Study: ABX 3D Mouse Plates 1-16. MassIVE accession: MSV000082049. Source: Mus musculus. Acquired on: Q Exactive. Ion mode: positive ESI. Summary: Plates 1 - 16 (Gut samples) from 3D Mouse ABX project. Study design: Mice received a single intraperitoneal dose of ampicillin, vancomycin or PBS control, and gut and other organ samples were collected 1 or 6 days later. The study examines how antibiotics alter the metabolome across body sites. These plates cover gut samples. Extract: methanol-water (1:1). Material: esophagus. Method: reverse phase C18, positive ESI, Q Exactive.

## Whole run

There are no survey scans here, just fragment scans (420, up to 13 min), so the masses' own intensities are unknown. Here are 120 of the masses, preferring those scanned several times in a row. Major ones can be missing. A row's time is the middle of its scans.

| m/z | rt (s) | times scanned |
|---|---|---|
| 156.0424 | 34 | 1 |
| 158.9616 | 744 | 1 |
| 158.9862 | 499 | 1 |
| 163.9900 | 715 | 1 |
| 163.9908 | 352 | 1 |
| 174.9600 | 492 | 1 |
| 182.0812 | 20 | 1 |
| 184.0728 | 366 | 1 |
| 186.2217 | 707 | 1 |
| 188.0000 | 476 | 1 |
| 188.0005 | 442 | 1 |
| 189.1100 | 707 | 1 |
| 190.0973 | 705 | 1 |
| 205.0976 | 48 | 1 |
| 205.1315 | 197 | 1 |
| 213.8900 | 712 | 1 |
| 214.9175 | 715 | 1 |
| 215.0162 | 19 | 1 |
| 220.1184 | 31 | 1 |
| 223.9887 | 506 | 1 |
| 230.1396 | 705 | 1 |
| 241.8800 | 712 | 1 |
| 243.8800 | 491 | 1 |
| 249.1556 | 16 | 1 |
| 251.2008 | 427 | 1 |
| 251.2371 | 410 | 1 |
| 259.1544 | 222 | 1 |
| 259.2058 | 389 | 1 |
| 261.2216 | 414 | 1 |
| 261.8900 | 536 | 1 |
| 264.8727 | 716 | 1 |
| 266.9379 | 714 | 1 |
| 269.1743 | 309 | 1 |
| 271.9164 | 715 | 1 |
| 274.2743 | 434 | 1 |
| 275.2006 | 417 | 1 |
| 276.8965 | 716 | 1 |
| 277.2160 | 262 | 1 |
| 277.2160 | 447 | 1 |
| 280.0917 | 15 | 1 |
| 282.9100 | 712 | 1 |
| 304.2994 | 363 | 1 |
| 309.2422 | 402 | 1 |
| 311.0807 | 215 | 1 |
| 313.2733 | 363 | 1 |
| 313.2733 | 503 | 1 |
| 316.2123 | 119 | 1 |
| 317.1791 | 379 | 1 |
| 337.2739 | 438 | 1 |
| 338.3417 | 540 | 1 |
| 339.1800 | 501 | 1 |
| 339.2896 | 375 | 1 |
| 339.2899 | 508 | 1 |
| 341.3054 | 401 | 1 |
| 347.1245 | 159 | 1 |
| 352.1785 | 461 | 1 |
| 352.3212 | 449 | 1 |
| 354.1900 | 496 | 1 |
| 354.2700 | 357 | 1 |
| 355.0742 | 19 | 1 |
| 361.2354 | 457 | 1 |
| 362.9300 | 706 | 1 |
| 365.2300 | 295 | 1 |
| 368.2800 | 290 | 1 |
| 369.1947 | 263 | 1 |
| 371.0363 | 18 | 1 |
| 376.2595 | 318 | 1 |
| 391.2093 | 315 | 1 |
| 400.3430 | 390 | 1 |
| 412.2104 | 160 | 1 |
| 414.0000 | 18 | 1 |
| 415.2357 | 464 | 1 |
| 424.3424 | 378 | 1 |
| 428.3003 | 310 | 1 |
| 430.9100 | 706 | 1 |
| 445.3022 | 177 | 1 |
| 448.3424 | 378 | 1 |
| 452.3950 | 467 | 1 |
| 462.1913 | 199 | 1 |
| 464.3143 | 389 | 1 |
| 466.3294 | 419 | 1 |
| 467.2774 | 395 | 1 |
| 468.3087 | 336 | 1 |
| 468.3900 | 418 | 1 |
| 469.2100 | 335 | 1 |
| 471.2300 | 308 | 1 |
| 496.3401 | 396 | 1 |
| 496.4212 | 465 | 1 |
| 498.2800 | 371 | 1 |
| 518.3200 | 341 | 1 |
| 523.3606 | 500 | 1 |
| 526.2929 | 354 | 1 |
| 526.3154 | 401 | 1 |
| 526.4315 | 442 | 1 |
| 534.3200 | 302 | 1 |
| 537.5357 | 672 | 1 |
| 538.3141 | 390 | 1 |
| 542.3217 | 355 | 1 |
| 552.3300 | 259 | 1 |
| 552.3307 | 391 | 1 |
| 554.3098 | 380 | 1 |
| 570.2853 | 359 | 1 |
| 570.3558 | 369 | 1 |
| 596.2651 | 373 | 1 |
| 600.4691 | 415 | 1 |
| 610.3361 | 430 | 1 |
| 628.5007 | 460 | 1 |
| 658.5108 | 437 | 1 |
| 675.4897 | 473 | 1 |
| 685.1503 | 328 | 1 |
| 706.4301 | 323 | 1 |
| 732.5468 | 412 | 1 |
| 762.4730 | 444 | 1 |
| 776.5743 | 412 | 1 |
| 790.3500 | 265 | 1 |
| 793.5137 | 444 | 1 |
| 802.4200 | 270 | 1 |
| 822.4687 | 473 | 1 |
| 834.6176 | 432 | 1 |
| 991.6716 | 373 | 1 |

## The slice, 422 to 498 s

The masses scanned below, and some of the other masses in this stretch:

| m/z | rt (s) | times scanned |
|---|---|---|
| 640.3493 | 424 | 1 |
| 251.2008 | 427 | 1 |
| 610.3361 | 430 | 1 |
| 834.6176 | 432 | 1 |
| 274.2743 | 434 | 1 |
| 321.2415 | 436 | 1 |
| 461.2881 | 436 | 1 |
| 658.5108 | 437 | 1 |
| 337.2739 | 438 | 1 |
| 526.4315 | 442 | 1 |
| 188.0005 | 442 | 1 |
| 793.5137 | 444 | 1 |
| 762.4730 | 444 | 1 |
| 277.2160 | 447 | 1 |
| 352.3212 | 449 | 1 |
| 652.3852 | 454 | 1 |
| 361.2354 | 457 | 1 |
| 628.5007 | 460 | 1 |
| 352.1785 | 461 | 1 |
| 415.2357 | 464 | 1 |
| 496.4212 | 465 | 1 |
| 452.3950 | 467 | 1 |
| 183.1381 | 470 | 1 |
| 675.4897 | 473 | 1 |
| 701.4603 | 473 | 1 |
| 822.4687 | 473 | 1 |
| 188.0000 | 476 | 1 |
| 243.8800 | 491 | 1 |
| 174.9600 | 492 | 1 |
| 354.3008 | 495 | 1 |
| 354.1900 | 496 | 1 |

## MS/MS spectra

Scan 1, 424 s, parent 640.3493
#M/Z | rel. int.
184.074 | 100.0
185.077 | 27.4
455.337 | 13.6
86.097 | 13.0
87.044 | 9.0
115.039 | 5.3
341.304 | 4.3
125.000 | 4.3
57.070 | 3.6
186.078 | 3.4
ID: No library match. Formula: undetermined. Low-mass fragments fit 115.039 C5H7O3+, 87.044 C4H7O2+, 86.097 C5H12N+.

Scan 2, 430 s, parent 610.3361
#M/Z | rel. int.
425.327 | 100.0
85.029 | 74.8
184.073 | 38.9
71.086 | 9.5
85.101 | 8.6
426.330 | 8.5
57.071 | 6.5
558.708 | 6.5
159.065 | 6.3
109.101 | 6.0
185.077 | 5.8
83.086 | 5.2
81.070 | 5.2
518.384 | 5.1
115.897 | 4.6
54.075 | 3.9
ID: A weak lead: PS 22:1;O, C28H52NO11P, [M+H]+. (p = 0.84).
Peak formulas, by exact mass:
  m/z 425.327 C25H45O5+
  m/z 184.073 C5H15NO4P+
  m/z 159.065 C7H11O4+
  m/z 109.101 C8H13+
  m/z 85.101 C6H13+
  m/z 85.029 C4H5O2+
  m/z 83.086 C6H11+
  m/z 81.070 C6H9+
  m/z 71.086 C5H11+
  m/z 57.071 C4H9+

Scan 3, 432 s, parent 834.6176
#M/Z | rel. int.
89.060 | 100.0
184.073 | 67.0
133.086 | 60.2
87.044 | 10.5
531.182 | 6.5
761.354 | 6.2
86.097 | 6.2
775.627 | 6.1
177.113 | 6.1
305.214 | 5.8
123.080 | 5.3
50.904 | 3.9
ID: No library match. Formula: undetermined. Low-mass fragments fit 133.086 C6H13O3+, 89.060 C4H9O2+, 87.044 C4H7O2+, 86.097 C5H12N+. Possible markers: 133.086 (polyethylene glycol unit), 89.060 (polyethylene glycol unit).

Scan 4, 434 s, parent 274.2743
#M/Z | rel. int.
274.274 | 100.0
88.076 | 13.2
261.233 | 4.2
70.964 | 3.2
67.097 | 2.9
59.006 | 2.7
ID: Composition C16H36NO2+; not identified further. (p = 1.00).
Peak formulas, by exact mass:
  m/z 274.274 C16H36NO2+ precursor
  m/z 88.076 C4H10NO+

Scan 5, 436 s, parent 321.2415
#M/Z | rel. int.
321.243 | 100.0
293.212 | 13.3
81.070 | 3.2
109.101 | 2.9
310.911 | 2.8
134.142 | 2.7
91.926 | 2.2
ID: Ion formula probably C20H33O3+. A better scan would help confirm this. (p = 0.79).
Peak formulas, by exact mass:
  m/z 321.243 C20H33O3+ precursor
  m/z 293.212 C18H29O3+
  m/z 109.101 C8H13+
  m/z 81.070 C6H9+

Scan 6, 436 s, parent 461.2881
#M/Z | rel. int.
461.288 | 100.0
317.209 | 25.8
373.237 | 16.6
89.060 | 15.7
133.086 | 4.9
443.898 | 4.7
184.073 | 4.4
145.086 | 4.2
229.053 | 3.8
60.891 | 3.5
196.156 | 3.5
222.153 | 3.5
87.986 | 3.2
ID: Ion formula probably C25H42NaO6+.
Peak formulas, by exact mass:
  m/z 461.288 C25H42NaO6+ precursor
  m/z 317.209 C18H30NaO3+
  m/z 145.086 C7H13O3+

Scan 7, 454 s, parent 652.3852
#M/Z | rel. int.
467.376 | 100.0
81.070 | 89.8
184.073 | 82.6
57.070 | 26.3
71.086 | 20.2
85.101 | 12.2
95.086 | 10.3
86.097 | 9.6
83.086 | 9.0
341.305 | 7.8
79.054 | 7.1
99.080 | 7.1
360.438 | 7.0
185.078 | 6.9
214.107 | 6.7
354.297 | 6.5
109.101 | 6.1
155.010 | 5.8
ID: A weak lead: PS 25:1;O, C31H58NO11P, [M+H]+. (p = 0.85).
Peak formulas, by exact mass:
  m/z 341.305 C21H41O3+
  m/z 214.107 C10H16NO4+
  m/z 184.073 C5H15NO4P+
  m/z 155.010 C3H8O5P+
  m/z 109.101 C8H13+
  m/z 99.080 C6H11O+
  m/z 95.086 C7H11+
  m/z 86.097 C5H12N+
  m/z 85.101 C6H13+
  m/z 83.086 C6H11+
  m/z 81.070 C6H9+
  m/z 79.054 C6H7+
  m/z 71.086 C5H11+
  m/z 57.070 C4H9+

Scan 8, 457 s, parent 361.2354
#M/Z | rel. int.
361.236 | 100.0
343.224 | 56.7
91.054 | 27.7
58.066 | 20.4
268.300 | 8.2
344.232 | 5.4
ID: Likely formula C20H34O4 ([M+Na]+, ion C20H34NaO4+). (p = 0.75).
Peak formulas, by exact mass:
  m/z 361.236 C20H34NaO4+ precursor
  m/z 343.224 C20H32NaO3+
  m/z 91.054 C7H7+

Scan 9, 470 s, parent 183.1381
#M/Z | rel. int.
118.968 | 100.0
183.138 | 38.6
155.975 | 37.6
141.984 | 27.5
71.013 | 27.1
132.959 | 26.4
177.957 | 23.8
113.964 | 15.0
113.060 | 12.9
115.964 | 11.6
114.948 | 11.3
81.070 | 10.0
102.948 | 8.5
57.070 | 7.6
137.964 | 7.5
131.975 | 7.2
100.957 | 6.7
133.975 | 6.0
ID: Ion formula probably C11H19O2+. This spectrum alone may not be enough to confirm it. Much of the strong signal is not assigned to this ion.

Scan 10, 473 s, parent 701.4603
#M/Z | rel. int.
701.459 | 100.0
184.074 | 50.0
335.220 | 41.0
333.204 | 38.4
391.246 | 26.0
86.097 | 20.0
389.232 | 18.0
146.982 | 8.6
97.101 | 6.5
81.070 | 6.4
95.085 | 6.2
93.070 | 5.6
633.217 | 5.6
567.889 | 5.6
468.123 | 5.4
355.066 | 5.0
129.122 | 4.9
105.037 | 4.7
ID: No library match. Formula: undetermined. Low-mass fragments fit 97.101 C7H13+, 95.085 C7H11+, 93.070 C7H9+, 86.097 C5H12N+, 81.070 C6H9+.

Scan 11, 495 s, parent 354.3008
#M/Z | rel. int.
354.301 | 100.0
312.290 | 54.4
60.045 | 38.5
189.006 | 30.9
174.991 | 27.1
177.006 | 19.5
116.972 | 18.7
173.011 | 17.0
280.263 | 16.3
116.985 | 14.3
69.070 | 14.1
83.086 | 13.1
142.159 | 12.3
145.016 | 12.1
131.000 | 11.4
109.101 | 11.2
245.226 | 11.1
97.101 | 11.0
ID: Composition C21H40NO3+; not identified further. A better scan would help confirm this. (p = 0.92).
Possible structures (probability):
  methyl 10-acetamido-9-hydroxyoctadecanoate, CCCCCCCCC(NC(C)=O)C(O)CCCCCCCC(=O)OC as [M+H-H2O]+ (0.14)
  CCCCCCCCC1N=C(C)OC1CCCCCCCC(=O)OC as [M+H]+ (0.06)
  methyl 8-[(2S,3R)-1-acetyl-3-octylaziridin-2-yl]octanoate, CCCCCCCCC1C(CCCCCCCC(=O)OC)N1C(C)=O as [M+H]+ (0.06)
  CCCCCCCCC1OC(C)=NC1CCCCCCCC(=O)OC as [M+H]+ (0.05)
  something else (0.69)
Peak formulas, by exact mass:
  m/z 354.301 C21H40NO3+ precursor
  m/z 312.290 C19H38NO2+
  m/z 280.263 C18H34NO+
  m/z 245.226 C18H29+
  m/z 142.159 C9H20N+
  m/z 109.101 C8H13+
  m/z 97.101 C7H13+
  m/z 83.086 C6H11+
  m/z 69.070 C5H9+
  m/z 60.045 C2H6NO+

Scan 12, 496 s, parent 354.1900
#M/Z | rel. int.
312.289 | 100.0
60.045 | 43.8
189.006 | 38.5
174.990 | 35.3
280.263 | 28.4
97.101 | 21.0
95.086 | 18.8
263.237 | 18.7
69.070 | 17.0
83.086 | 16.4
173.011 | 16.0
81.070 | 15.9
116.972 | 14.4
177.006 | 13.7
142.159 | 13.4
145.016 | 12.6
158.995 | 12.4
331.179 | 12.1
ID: Ion formula probably C16H29NNaO6+. This spectrum alone may not be enough to confirm it.

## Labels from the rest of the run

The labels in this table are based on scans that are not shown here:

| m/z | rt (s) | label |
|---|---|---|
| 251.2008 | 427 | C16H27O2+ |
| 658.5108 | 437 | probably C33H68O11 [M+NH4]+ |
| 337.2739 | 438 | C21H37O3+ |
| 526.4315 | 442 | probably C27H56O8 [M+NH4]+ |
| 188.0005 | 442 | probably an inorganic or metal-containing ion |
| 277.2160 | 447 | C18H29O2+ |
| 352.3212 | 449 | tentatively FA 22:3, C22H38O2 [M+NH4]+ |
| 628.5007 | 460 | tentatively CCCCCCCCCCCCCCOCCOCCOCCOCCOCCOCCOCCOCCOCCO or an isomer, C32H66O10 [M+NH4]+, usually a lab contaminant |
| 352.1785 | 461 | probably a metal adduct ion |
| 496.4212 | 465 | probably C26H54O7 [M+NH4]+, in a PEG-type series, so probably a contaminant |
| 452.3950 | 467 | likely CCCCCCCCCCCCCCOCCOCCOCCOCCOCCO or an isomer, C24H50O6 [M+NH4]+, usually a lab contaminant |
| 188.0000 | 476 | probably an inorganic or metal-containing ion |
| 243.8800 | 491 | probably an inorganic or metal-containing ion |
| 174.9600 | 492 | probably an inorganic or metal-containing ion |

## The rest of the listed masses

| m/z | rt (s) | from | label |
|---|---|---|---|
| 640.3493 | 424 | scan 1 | no label |
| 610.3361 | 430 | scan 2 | tentatively PS 22:1;O, C28H52NO11P [M+H]+ |
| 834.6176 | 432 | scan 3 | no label |
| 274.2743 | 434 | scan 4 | C16H36NO2+ |
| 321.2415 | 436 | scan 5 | tentatively C20H33O3+ |
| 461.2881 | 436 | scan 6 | tentatively C25H42NaO6+ |
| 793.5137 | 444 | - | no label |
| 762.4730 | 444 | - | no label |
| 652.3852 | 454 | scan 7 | tentatively PS 25:1;O, C31H58NO11P [M+H]+ |
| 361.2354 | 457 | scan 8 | probably C20H34O4 [M+Na]+ |
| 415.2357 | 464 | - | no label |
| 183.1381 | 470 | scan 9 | tentatively C11H19O2+ (the spectrum may be mixed) |
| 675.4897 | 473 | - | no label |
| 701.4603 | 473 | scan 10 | no label |
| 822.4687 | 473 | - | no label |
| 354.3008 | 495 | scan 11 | probably C21H40NO3+ |
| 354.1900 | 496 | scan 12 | tentatively C16H29NNaO6+ |